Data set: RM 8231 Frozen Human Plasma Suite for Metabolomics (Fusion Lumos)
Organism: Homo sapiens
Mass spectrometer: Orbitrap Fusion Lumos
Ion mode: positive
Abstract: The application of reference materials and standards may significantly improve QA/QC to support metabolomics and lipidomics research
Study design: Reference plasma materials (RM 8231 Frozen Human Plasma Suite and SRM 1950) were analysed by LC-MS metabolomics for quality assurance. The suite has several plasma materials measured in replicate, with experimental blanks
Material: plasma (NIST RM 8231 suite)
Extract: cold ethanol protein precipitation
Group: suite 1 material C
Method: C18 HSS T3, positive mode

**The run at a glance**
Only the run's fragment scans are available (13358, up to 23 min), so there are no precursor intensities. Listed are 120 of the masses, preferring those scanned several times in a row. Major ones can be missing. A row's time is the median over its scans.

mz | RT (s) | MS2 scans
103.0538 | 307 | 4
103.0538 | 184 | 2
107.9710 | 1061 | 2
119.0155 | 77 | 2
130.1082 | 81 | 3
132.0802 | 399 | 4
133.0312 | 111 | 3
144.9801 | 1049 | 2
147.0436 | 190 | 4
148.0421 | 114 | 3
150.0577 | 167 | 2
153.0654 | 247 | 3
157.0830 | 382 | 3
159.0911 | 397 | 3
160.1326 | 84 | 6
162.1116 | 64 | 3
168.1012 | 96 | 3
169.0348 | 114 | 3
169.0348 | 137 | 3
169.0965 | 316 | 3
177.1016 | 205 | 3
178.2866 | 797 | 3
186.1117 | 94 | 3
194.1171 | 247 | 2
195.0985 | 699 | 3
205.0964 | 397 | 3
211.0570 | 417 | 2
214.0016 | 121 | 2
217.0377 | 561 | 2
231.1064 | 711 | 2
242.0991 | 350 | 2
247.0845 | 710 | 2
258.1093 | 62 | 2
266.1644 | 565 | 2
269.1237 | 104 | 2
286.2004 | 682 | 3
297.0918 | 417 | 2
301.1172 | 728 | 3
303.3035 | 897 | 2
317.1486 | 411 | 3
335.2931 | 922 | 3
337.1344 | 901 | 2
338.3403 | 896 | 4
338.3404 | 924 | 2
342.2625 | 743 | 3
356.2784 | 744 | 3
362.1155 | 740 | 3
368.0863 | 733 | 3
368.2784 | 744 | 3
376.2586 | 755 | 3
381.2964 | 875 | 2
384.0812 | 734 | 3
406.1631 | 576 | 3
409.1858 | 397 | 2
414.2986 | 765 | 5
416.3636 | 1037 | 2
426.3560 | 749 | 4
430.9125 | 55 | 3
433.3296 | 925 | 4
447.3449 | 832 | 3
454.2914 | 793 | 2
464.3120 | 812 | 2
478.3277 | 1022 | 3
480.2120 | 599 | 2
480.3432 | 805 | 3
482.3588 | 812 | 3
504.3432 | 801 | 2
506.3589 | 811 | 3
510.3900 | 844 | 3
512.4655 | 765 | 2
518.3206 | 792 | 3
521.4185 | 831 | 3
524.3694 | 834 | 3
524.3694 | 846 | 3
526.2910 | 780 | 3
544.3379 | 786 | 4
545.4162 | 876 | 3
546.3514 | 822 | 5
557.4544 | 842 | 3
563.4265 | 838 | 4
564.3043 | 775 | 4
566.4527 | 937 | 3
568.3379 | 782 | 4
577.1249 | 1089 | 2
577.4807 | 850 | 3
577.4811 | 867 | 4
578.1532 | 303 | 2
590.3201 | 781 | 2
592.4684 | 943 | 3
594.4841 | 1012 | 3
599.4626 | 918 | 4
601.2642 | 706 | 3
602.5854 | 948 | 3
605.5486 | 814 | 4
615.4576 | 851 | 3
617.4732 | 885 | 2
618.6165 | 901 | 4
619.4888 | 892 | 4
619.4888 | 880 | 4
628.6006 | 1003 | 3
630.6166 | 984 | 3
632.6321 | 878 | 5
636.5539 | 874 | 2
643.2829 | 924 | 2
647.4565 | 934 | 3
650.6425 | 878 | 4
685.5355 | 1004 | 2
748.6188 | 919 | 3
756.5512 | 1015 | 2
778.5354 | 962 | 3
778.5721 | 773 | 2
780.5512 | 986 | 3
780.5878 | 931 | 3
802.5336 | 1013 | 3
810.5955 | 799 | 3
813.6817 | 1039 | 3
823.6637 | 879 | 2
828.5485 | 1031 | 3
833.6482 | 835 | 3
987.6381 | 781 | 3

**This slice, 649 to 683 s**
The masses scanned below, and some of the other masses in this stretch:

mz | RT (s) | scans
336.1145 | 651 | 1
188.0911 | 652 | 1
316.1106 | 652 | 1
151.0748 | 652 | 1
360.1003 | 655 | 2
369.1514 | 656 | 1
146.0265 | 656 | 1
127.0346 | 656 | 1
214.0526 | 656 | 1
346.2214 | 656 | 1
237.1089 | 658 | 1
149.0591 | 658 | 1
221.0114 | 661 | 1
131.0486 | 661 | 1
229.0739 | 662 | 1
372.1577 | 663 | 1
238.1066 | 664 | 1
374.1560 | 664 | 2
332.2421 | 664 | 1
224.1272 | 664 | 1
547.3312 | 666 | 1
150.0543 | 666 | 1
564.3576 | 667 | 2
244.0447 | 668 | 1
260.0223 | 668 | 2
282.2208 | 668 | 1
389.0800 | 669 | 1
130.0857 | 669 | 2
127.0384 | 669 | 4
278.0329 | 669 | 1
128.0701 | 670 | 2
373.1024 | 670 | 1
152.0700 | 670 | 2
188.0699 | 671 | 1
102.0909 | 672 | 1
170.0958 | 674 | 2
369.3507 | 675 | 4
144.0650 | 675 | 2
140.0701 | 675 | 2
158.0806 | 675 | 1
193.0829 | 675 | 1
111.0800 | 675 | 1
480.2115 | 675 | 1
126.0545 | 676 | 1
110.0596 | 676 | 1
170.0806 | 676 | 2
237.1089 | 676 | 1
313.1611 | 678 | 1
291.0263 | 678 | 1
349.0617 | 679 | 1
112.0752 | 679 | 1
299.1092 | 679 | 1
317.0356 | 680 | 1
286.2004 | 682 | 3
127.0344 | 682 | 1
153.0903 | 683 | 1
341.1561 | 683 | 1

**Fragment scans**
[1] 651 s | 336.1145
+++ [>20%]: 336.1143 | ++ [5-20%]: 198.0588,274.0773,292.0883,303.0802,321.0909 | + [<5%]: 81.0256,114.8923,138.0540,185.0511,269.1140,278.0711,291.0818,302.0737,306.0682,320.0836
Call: Low-mass fragments fit 138.0540 C7H8NO2+. Tentative formulas, best first: C18H20ClFNO2+, score 0.38. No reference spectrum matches.

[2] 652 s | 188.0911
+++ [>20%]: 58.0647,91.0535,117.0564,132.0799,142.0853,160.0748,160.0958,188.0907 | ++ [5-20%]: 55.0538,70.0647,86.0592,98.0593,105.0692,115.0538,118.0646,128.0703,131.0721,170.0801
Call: C8H14NO4+; most likely C8H13NO4 as [M+H]+. No structure assigned.
Assigned peaks: 55.0538 C4H7+; 58.0647 C3H8N+; 70.0647 C4H8N+; 86.0592 C4H8NO+; 91.0535 C7H7+; 98.0593 C5H8NO+ (loss of C3H6O3); 117.0564 C8H7N+•; 128.0703 C6H10NO2+ (loss of C2H4O2); 142.0853 C7H12NO2+ (loss of CH2O2); 160.0958 C7H14NO3+ (loss of CO); 170.0801 C8H12NO3+ (loss of H2O); 188.0907 precursor

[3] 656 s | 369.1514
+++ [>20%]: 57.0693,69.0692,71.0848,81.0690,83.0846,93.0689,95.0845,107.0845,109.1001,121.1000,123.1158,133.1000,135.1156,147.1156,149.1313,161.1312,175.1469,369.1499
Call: Low-mass fragments fit 161.1312 C12H17+, 149.1313 C11H17+, 147.1156 C11H15+, 135.1156 C10H15+, 133.1000 C10H13+, 123.1158 C9H15+, 121.1000 C9H13+, 109.1001 C8H13+, 107.0845 C8H11+, 95.0845 C7H11+, 93.0689 C7H9+, 83.0846 C6H11+, 81.0690 C6H9+, 71.0848 C5H11+, 69.0692 C5H9+, 57.0693 C4H9+. Tentative formulas, best first: C16H26NaO8+, score 0.13. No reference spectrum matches.

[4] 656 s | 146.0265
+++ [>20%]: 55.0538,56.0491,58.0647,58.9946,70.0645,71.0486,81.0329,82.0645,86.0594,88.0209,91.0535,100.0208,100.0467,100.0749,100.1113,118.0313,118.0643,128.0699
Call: C5H8NO2S+; most likely C5H7NO2S as [M+H]+. No structure assigned.
Assigned peaks: 55.0538 C4H7+ (loss of CHNO2S); 56.0491 C3H6N+ (loss of C2H2O2S); 58.0647 C3H8N+ (loss of C2O2S); 58.9946 C2H3S+ (loss of C3H5NO2); 70.0645 C4H8N+ (loss of CO2S); 71.0486 C4H7O+ (loss of CHNOS); 81.0329 C5H5O+ (loss of H3NOS); 82.0645 C5H8N+ (loss of O2S); 86.0594 C4H8NO+ (loss of COS); 88.0209 C3H6NS+ (loss of C2H2O2); 100.0208 C4H6NS+ (loss of CH2O2); 118.0313 C4H8NOS+ (loss of CO)
Chance of each structure for C5H7NO2S [M+H]+: 6% 2-oxo-2-(1,3-thiazolidin-4-yl)acetaldehyde, O=CC(=O)C1CSCN1; 6% 2-oxo-2-(1,3-thiazolidin-5-yl)acetaldehyde, O=CC(=O)C1CNCS1; 88% none of these

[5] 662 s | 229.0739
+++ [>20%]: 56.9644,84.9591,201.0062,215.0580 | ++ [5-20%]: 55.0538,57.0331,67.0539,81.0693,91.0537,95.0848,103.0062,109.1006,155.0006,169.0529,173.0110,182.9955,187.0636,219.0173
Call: Losses from the precursor: C2H2O to 187.0636, C4H8 to 173.0110, C2H4O2 to 169.0529. Low-mass fragments fit 109.1006 C8H13+, 95.0848 C7H11+, 91.0537 C7H7+, 81.0693 C6H9+, 67.0539 C5H7+, 57.0331 C3H5O+, 55.0538 C4H7+. No confident formula. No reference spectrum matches.

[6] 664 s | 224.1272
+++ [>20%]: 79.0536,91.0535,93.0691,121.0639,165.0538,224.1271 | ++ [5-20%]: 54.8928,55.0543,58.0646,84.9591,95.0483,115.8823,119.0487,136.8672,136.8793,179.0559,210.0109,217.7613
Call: Composition C12H18NO3+; not identified further.
Assigned peaks: 55.0543 C4H7+; 58.0646 C3H8N+; 79.0536 C6H7+; 91.0535 C7H7+; 93.0691 C7H9+; 95.0483 C6H7O+; 119.0487 C8H7O+; 121.0639 C8H9O+; 165.0538 C9H9O3+ (loss of C3H9N); 224.1271 precursor
Chance of each structure for C12H18NO3 [M]+: 10% tyrosine betaine, C[N+](C)(C)C(Cc1ccc(O)cc1)C(=O)O; 5% C[N+](C)(C)CC(OC(=O)O)c1ccccc1 (in silico); 85% none of these

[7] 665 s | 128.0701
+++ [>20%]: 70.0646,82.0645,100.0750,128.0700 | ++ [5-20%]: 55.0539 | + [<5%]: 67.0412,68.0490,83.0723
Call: Composition C6H10NO2+; not identified further.
Assigned peaks: 55.0539 C4H7+ (loss of C2H3NO2); 70.0646 C4H8N+ (loss of C2H2O2); 82.0645 C5H8N+ (loss of CH2O2); 100.0750 C5H10NO+ (loss of CO); 128.0700 precursor

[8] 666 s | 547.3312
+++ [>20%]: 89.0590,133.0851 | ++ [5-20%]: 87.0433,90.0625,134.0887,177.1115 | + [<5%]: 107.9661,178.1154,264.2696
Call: [M+H]+ of C24H50O13, probably dodecaethylene glycol, OCCOCCOCCOCCOCCOCCOCCOCCOCCOCCOCCOCCO. Likely class: Organooxygen compounds.
Assigned peaks: 87.0433 C4H7O2+; 89.0590 C4H9O2+; 133.0851 C6H13O3+; 177.1115 C8H17O4+
Chance of each structure for C24H50O13 [M+H]+: 82% dodecaethylene glycol, OCCOCCOCCOCCOCCOCCOCCOCCOCCOCCOCCOCCO; 18% none of these

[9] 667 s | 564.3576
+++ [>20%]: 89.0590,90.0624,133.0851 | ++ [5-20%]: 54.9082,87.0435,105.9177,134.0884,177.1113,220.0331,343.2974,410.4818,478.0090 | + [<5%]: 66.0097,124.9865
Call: Elutes with scan 8, and together they fit one molecule, C24H50O13, as [M+H]+ there and [M+NH4]+ here. [M+NH4]+ of C24H50O13: dodecaethylene glycol, OCCOCCOCCOCCOCCOCCOCCOCCOCCOCCOCCOCCO. Likely class: Organooxygen compounds.
Assigned peaks: 87.0435 C4H7O2+; 89.0590 C4H9O2+; 133.0851 C6H13O3+; 177.1113 C8H17O4+
Chance of each structure for C24H50O13 [M+NH4]+: 92% dodecaethylene glycol, OCCOCCOCCOCCOCCOCCOCCOCCOCCOCCOCCOCCO; 8% none of these

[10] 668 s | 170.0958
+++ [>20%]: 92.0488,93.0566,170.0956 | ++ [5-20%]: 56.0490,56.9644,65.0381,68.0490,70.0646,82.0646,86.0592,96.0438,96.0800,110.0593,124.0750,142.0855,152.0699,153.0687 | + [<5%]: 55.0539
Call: Composition C12H12N+; not identified further. Likely class: Benzene and substituted derivatives.
Assigned peaks: 55.0539 C4H7+; 56.0490 C3H6N+; 65.0381 C5H5+; 68.0490 C4H6N+; 70.0646 C4H8N+; 82.0646 C5H8N+ (loss of C7H4); 92.0488 C6H6N+ (loss of C6H6); 93.0566 C6H7N+•; 153.0687 C12H9+ (loss of NH3); 170.0956 precursor

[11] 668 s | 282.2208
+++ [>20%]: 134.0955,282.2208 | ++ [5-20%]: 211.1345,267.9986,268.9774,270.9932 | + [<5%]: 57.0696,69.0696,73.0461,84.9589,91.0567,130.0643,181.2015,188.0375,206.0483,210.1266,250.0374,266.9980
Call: Composition C20H28N+; not identified further.
Assigned peaks: 57.0696 C4H9+; 69.0696 C5H9+; 130.0643 C9H8N+; 134.0955 C9H12N+; 210.1266 C15H16N+ (loss of C5H12); 211.1345 C15H17N+•; 282.2208 precursor
Chance of each structure for C20H27N [M+H]+: 14% N-phenyl-4-(2,4,4-trimethylpentan-2-yl)aniline, CC(C)(C)CC(C)(C)c1ccc(Nc2ccccc2)cc1; 4% DBDPA, CC(C)(C)c1ccc(Nc2ccc(C(C)(C)C)cc2)cc1; 82% none of these

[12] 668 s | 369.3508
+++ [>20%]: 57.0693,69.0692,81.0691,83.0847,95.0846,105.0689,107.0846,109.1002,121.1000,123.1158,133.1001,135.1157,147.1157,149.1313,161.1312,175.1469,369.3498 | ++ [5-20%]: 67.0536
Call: Composition C27H45+; not identified further. Likely class: Steroids and steroid derivatives.
Assigned peaks: 57.0693 C4H9+; 67.0536 C5H7+; 69.0692 C5H9+; 81.0691 C6H9+; 83.0847 C6H11+; 95.0846 C7H11+; 105.0689 C8H9+; 107.0846 C8H11+; 109.1002 C8H13+; 121.1000 C9H13+; 123.1158 C9H15+; 133.1001 C10H13+; 135.1157 C10H15+; 147.1157 C11H15+; 149.1313 C11H17+; 161.1312 C12H17+; 175.1469 C13H19+; 369.3498 precursor

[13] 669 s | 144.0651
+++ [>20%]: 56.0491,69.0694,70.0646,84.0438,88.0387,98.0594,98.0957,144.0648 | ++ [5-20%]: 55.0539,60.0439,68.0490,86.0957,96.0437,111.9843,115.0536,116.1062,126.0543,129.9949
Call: Composition C6H10NO3+; not identified further.
Assigned peaks: 55.0539 C4H7+ (loss of C2H3NO3); 56.0491 C3H6N+ (loss of C3H4O3); 60.0439 C2H6NO+ (loss of C4H4O2); 68.0490 C4H6N+ (loss of C2H4O3); 69.0694 C5H9+ (loss of CHNO3); 70.0646 C4H8N+ (loss of C2H2O3); 84.0438 C4H6NO+ (loss of C2H4O2); 88.0387 C3H6NO2+ (loss of C3H4O); 96.0437 C5H6NO+ (loss of CH4O2); 98.0594 C5H8NO+ (loss of CH2O2); 126.0543 C6H8NO2+ (loss of H2O); 144.0648 precursor

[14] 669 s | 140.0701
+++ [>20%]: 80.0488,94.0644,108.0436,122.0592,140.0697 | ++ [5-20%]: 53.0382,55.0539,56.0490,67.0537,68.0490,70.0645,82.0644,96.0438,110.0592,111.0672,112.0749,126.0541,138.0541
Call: Composition C7H10NO2+; not identified further.
Assigned peaks: 53.0382 C4H5+ (loss of C3H5NO2); 55.0539 C4H7+ (loss of C3H3NO2); 56.0490 C3H6N+ (loss of C4H4O2); 67.0537 C5H7+ (loss of C2H3NO2); 68.0490 C4H6N+ (loss of C3H4O2); 70.0645 C4H8N+ (loss of C3H2O2); 80.0488 C5H6N+ (loss of C2H4O2); 82.0644 C5H8N+ (loss of C2H2O2); 94.0644 C6H8N+ (loss of CH2O2); 96.0438 C5H6NO+ (loss of C2H4O); 108.0436 C6H6NO+ (loss of CH4O); 110.0592 C6H8NO+ (loss of CH2O); 112.0749 C6H10NO+ (loss of CO); 122.0592 C7H8NO+ (loss of H2O); 126.0541 C6H8NO2+ (loss of CH2); 140.0697 precursor
Chance of each structure: 7% deferiprone, Cc1c(O)c(=O)ccn1C as [M+H]+; 6% 5-(hydroxymethyl)-1-methylpyrrole-2-carbaldehyde, Cn1c(C=O)ccc1CO as [M+H]+; 3% 1,4-dimethylpyridin-1-ium-2,3-diol, Cc1cc[n+](C)c(O)c1O as [M+H]+; 84% none of these

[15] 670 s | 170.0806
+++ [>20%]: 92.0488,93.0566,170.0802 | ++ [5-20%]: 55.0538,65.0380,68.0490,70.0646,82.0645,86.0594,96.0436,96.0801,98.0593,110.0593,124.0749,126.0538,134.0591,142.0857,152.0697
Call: Composition C8H12NO3+; not identified further.
Assigned peaks: 55.0538 C4H7+; 65.0380 C5H5+; 68.0490 C4H6N+; 70.0646 C4H8N+; 82.0645 C5H8N+ (loss of C3H4O3); 86.0594 C4H8NO+ (loss of C4H4O2); 92.0488 C6H6N+ (loss of C2H6O3); 93.0566 C6H7N+•; 96.0436 C5H6NO+ (loss of C3H6O2); 96.0801 C6H10N+ (loss of C2H2O3); 98.0593 C5H8NO+ (loss of C3H4O2); 110.0593 C6H8NO+ (loss of C2H4O2); 124.0749 C7H10NO+ (loss of CH2O2); 126.0538 C6H8NO2+ (loss of C2H4O); 134.0591 C8H8NO+ (loss of 2 H2O); 142.0857 C7H12NO2+ (loss of CO); 152.0697 C8H10NO2+ (loss of H2O); 170.0802 precursor

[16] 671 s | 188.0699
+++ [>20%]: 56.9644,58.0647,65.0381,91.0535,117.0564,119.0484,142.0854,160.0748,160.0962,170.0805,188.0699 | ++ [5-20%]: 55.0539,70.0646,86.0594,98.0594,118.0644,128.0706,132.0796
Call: Composition C11H10NO2+; not identified further.
Assigned peaks: 65.0381 C5H5+; 91.0535 C7H7+ (loss of C4H3NO2); 117.0564 C8H7N+•; 118.0644 C8H8N+ (loss of C3H2O2); 119.0484 C8H7O+ (loss of C3H3NO); 132.0796 C9H10N+ (loss of C2O2); 160.0748 C10H10NO+ (loss of CO); 188.0699 precursor

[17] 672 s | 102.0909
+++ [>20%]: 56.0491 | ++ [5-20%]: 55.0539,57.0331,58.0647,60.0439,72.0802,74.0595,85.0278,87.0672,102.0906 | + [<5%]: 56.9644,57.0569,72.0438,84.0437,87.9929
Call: Composition C5H12NO+; not identified further. Possibly formed in the source.
Assigned peaks: 55.0539 C4H7+ (loss of CH5NO); 56.0491 C3H6N+ (loss of C2H6O); 57.0331 C3H5O+ (loss of C2H7N); 58.0647 C3H8N+ (loss of C2H4O); 60.0439 C2H6NO+ (loss of C3H6); 72.0438 C3H6NO+ (loss of C2H6); 72.0802 C4H10N+ (loss of CH2O); 74.0595 C3H8NO+ (loss of C2H4); 102.0906 precursor

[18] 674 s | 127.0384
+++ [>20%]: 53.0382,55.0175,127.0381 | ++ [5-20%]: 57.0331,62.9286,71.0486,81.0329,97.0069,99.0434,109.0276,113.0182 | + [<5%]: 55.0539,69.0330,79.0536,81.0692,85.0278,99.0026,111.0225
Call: Composition C6H7O3+; not identified further.
Assigned peaks: 53.0382 C4H5+ (loss of C2H2O3); 55.0175 C3H3O+ (loss of C3H4O2); 55.0539 C4H7+ (loss of C2O3); 57.0331 C3H5O+ (loss of C3H2O2); 71.0486 C4H7O+ (loss of C2O2); 81.0329 C5H5O+ (loss of CH2O2); 99.0434 C5H7O2+ (loss of CO); 109.0276 C6H5O2+ (loss of H2O); 127.0381 precursor

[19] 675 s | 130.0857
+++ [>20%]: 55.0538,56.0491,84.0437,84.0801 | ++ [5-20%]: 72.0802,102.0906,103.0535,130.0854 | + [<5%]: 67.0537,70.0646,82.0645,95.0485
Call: Composition C6H12NO2+; not identified further.
Assigned peaks: 55.0538 C4H7+ (loss of C2H5NO2); 56.0491 C3H6N+ (loss of C3H6O2); 70.0646 C4H8N+ (loss of C2H4O2); 72.0802 C4H10N+ (loss of C2H2O2); 82.0645 C5H8N+ (loss of CH4O2); 84.0437 C4H6NO+ (loss of C2H6O); 84.0801 C5H10N+ (loss of CH2O2); 95.0485 C6H7O+ (loss of H2O + NH3); 102.0906 C5H12NO+ (loss of CO); 130.0854 precursor

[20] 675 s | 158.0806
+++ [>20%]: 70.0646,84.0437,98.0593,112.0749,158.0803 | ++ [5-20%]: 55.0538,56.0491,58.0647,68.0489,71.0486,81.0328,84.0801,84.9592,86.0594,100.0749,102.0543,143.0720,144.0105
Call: Composition C7H12NO3+; not identified further.
Assigned peaks: 55.0538 C4H7+; 56.0491 C3H6N+; 58.0647 C3H8N+; 68.0489 C4H6N+ (loss of C3H6O3); 70.0646 C4H8N+ (loss of C3H4O3); 71.0486 C4H7O+ (loss of C3H5NO2); 81.0328 C5H5O+ (loss of C2H7NO2); 84.0437 C4H6NO+ (loss of C3H6O2); 84.0801 C5H10N+ (loss of C2H2O3); 86.0594 C4H8NO+ (loss of C3H4O2); 98.0593 C5H8NO+ (loss of C2H4O2); 100.0749 C5H10NO+ (loss of C2H2O2); 102.0543 C4H8NO2+ (loss of C3H4O); 112.0749 C6H10NO+ (loss of CH2O2); 158.0803 precursor

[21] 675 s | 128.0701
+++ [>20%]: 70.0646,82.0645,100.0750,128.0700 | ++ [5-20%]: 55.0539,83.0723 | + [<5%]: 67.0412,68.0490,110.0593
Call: Composition C6H10NO2+; not identified further.
Assigned peaks: 55.0539 C4H7+ (loss of C2H3NO2); 70.0646 C4H8N+ (loss of C2H2O2); 82.0645 C5H8N+ (loss of CH2O2); 100.0750 C5H10NO+ (loss of CO); 128.0700 precursor

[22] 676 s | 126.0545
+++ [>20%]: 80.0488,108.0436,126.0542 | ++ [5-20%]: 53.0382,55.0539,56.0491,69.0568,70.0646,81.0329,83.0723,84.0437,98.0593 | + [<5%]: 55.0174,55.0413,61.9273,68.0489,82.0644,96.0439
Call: C6H8NO2+; most likely C6H7NO2 as [M+H]+. No structure assigned.
Assigned peaks: 53.0382 C4H5+ (loss of C2H3NO2); 55.0174 C3H3O+ (loss of C3H5NO); 55.0539 C4H7+ (loss of C2HNO2); 56.0491 C3H6N+ (loss of C3H2O2); 68.0489 C4H6N+ (loss of C2H2O2); 70.0646 C4H8N+ (loss of C2O2); 80.0488 C5H6N+ (loss of CH2O2); 81.0329 C5H5O+ (loss of CH3NO); 82.0644 C5H8N+ (loss of CO2); 84.0437 C4H6NO+ (loss of C2H2O); 98.0593 C5H8NO+ (loss of CO); 108.0436 C6H6NO+ (loss of H2O); 126.0542 precursor
Chance of each structure for C6H7NO2 [M+H]+: 12% 4-Aminocatechol, Nc1ccc(O)c(O)c1; 4% 4-iminocyclohexa-1,5-diene-1,3-diol, N=C1C=CC(O)=CC1O; 3% 3-aminobenzene-1,2-diol, Nc1cccc(O)c1O; 81% none of these

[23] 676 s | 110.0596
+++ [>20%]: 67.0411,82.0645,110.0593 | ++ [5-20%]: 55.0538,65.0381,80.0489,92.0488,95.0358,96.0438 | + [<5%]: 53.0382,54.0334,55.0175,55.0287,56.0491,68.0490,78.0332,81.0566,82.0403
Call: Composition C6H8NO+; not identified further.
Assigned peaks: 53.0382 C4H5+ (loss of C2H3NO); 54.0334 C3H4N+ (loss of C3H4O); 55.0175 C3H3O+ (loss of C3H5N); 55.0538 C4H7+ (loss of C2HNO); 56.0491 C3H6N+ (loss of C3H2O); 65.0381 C5H5+ (loss of CH3NO); 68.0490 C4H6N+ (loss of C2H2O); 78.0332 C5H4N+ (loss of CH4O); 80.0489 C5H6N+ (loss of CH2O); 82.0645 C5H8N+ (loss of CO); 92.0488 C6H6N+ (loss of H2O); 95.0358 C5H5NO+•; 96.0438 C5H6NO+ (loss of CH2); 110.0593 precursor

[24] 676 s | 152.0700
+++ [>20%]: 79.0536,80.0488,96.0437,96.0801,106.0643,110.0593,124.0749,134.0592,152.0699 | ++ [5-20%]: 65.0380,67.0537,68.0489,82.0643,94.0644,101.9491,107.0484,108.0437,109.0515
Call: Composition C8H10NO2+; not identified further.
Assigned peaks: 65.0380 C5H5+ (loss of C3H5NO2); 67.0537 C5H7+ (loss of C3H3NO2); 68.0489 C4H6N+ (loss of C4H4O2); 79.0536 C6H7+ (loss of C2H3NO2); 80.0488 C5H6N+ (loss of C3H4O2); 82.0643 C5H8N+ (loss of C3H2O2); 94.0644 C6H8N+ (loss of C2H2O2); 96.0437 C5H6NO+ (loss of C3H4O); 96.0801 C6H10N+ (loss of C2O2); 106.0643 C7H8N+ (loss of CH2O2); 107.0484 C7H7O+ (loss of CH3NO); 108.0437 C6H6NO+ (loss of C2H4O); 109.0515 C6H7NO+•; 110.0593 C6H8NO+ (loss of C2H2O); 124.0749 C7H10NO+ (loss of CO); 134.0592 C8H8NO+ (loss of H2O); 152.0699 precursor

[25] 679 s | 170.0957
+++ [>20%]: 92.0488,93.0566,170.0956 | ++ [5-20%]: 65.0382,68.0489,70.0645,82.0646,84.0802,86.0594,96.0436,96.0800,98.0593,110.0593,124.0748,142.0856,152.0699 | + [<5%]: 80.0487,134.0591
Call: Composition C12H12N+; not identified further. Likely class: Benzene and substituted derivatives.
Assigned peaks: 65.0382 C5H5+; 68.0489 C4H6N+; 70.0645 C4H8N+; 80.0487 C5H6N+ (loss of C7H6); 82.0646 C5H8N+ (loss of C7H4); 92.0488 C6H6N+ (loss of C6H6); 93.0566 C6H7N+•; 170.0956 precursor

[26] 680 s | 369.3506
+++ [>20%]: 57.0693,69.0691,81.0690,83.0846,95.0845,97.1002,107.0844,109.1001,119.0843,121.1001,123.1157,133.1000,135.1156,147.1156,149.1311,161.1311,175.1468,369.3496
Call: Composition C27H45+; not identified further. Likely class: Steroids and steroid derivatives.
Assigned peaks: 57.0693 C4H9+; 69.0691 C5H9+; 81.0690 C6H9+; 83.0846 C6H11+; 95.0845 C7H11+; 97.1002 C7H13+; 107.0844 C8H11+; 109.1001 C8H13+; 119.0843 C9H11+; 121.1001 C9H13+; 123.1157 C9H15+; 133.1000 C10H13+; 135.1156 C10H15+; 147.1156 C11H15+; 149.1311 C11H17+; 161.1311 C12H17+; 175.1468 C13H19+; 369.3496 precursor

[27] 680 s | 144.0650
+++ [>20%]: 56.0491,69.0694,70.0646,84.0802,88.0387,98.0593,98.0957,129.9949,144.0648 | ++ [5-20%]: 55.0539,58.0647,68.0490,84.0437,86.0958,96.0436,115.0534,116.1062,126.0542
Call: Composition C6H10NO3+; not identified further.
Assigned peaks: 55.0539 C4H7+ (loss of C2H3NO3); 56.0491 C3H6N+ (loss of C3H4O3); 58.0647 C3H8N+ (loss of C3H2O3); 68.0490 C4H6N+ (loss of C2H4O3); 69.0694 C5H9+ (loss of CHNO3); 70.0646 C4H8N+ (loss of C2H2O3); 84.0437 C4H6NO+ (loss of C2H4O2); 88.0387 C3H6NO2+ (loss of C3H4O); 96.0436 C5H6NO+ (loss of CH4O2); 98.0593 C5H8NO+ (loss of CH2O2); 126.0542 C6H8NO2+ (loss of H2O); 144.0648 precursor

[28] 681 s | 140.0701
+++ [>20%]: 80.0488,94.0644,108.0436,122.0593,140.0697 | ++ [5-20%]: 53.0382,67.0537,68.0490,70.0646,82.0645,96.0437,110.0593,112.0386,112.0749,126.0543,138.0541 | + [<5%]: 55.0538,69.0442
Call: Composition C7H10NO2+; not identified further.
Assigned peaks: 53.0382 C4H5+ (loss of C3H5NO2); 55.0538 C4H7+ (loss of C3H3NO2); 67.0537 C5H7+ (loss of C2H3NO2); 68.0490 C4H6N+ (loss of C3H4O2); 70.0646 C4H8N+ (loss of C3H2O2); 80.0488 C5H6N+ (loss of C2H4O2); 82.0645 C5H8N+ (loss of C2H2O2); 94.0644 C6H8N+ (loss of CH2O2); 96.0437 C5H6NO+ (loss of C2H4O); 108.0436 C6H6NO+ (loss of CH4O); 110.0593 C6H8NO+ (loss of CH2O); 112.0386 C5H6NO2+ (loss of C2H4); 112.0749 C6H10NO+ (loss of CO); 122.0593 C7H8NO+ (loss of H2O); 126.0543 C6H8NO2+ (loss of CH2); 140.0697 precursor
Chance of each structure: 7% deferiprone, Cc1c(O)c(=O)ccn1C as [M+H]+; 6% 5-(hydroxymethyl)-1-methylpyrrole-2-carbaldehyde, Cn1c(C=O)ccc1CO as [M+H]+; 3% 1,4-dimethylpyridin-1-ium-2,3-diol, Cc1cc[n+](C)c(O)c1O as [M+H]+; 84% none of these

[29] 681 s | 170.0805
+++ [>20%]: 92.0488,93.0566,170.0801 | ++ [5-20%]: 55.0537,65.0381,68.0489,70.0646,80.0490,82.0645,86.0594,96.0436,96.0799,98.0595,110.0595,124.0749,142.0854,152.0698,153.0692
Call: C8H12NO3+; most likely C8H11NO3 as [M+H]+. No structure assigned.
Assigned peaks: 55.0537 C4H7+; 65.0381 C5H5+; 68.0489 C4H6N+; 70.0646 C4H8N+; 80.0490 C5H6N+ (loss of C3H6O3); 82.0645 C5H8N+ (loss of C3H4O3); 86.0594 C4H8NO+ (loss of C4H4O2); 92.0488 C6H6N+ (loss of C2H6O3); 93.0566 C6H7N+•; 96.0436 C5H6NO+ (loss of C3H6O2); 96.0799 C6H10N+ (loss of C2H2O3); 98.0595 C5H8NO+ (loss of C3H4O2); 110.0595 C6H8NO+ (loss of C2H4O2); 124.0749 C7H10NO+ (loss of CH2O2); 142.0854 C7H12NO2+ (loss of CO); 152.0698 C8H10NO2+ (loss of H2O); 170.0801 precursor
Chance of each structure for C8H11NO3 [M+H]+: 12% pyridoxine, Cc1ncc(CO)c(CO)c1O; 6% 2-hydroxy-1-[1-(2-hydroxyethyl)pyrrol-2-yl]ethanone, O=C(CO)c1cccn1CCO; 4% 7-(hydroxymethyl)-2,3-dihydro-1H-pyrrolizine-1,2-diol, OCc1ccn2c1C(O)C(O)C2; 78% none of these

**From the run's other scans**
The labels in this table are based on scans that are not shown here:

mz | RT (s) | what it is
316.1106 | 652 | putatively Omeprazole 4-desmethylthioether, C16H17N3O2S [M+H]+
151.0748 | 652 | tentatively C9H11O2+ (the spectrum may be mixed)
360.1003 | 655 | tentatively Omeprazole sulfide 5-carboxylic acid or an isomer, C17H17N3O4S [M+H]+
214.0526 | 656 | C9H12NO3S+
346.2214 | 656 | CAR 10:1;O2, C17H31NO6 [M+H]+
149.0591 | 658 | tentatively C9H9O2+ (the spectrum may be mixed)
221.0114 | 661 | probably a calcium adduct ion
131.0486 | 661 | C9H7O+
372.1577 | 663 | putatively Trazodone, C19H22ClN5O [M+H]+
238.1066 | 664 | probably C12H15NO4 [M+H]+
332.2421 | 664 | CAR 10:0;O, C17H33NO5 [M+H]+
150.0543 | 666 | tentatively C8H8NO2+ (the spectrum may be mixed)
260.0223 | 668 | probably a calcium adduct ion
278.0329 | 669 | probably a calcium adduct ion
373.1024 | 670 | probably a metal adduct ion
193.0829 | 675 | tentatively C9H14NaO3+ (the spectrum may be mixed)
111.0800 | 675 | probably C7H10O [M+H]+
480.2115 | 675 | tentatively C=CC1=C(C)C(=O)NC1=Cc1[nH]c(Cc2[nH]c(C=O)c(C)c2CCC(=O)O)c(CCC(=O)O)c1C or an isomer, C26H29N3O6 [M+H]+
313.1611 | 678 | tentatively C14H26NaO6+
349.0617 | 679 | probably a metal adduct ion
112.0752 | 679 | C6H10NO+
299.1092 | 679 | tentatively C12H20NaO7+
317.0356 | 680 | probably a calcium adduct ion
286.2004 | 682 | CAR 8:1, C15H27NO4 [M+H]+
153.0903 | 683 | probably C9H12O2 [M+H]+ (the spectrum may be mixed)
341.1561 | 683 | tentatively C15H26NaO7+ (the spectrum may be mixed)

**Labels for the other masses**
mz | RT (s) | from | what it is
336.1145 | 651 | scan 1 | unlabelled
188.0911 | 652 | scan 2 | probably C8H13NO4 [M+H]+
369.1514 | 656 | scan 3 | unlabelled
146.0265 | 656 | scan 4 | probably C5H7NO2S [M+H]+
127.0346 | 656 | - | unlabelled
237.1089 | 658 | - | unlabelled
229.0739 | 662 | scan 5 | unlabelled
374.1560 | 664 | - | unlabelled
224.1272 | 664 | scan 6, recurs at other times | C12H18NO3+ (perhaps background, or a peak's tail)
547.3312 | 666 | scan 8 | likely dodecaethylene glycol, C24H50O13 [M+H]+, usually a lab contaminant
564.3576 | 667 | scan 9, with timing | probably [M+NH4]+ of the molecule that gives 547.3312 (likely dodecaethylene glycol), usually a lab contaminant
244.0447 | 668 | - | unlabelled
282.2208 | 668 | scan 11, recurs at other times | C20H28N+ (perhaps background, or a peak's tail)
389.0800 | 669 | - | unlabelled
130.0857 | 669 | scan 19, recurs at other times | C6H12NO2+ (perhaps background, or a peak's tail)
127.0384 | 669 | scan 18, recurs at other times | C6H7O3+ (perhaps background, or a peak's tail)
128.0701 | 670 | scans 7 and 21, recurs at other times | C6H10NO2+ (perhaps background, or a peak's tail)
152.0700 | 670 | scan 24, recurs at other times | C8H10NO2+ (perhaps background, or a peak's tail)
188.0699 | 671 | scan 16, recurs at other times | C11H10NO2+ (perhaps background, or a peak's tail)
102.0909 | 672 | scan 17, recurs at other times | C5H12NO+ (perhaps background, or a peak's tail)
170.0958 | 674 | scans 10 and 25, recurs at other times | C12H12N+ (perhaps background, or a peak's tail)
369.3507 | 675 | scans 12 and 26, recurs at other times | C27H45+ (perhaps background, or a peak's tail)
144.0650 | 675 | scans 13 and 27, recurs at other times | C6H10NO3+ (perhaps background, or a peak's tail)
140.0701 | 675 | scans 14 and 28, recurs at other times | C7H10NO2+ (perhaps background, or a peak's tail)
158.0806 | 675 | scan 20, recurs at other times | C7H12NO3+ (perhaps background, or a peak's tail)
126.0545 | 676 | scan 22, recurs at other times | probably C6H7NO2 [M+H]+ (perhaps background, or a peak's tail)
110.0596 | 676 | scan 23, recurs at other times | C6H8NO+ (perhaps background, or a peak's tail)
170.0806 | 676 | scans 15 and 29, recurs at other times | probably C8H11NO3 [M+H]+ (perhaps background, or a peak's tail)
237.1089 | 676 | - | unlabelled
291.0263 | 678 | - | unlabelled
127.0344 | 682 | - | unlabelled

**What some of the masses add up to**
- At 666 s, 2 masses probably come from one molecule, likely dodecaethylene glycol (C24H50O13), usually a lab contaminant: 547.3312 [M+H]+ and 564.3576 [M+NH4]+.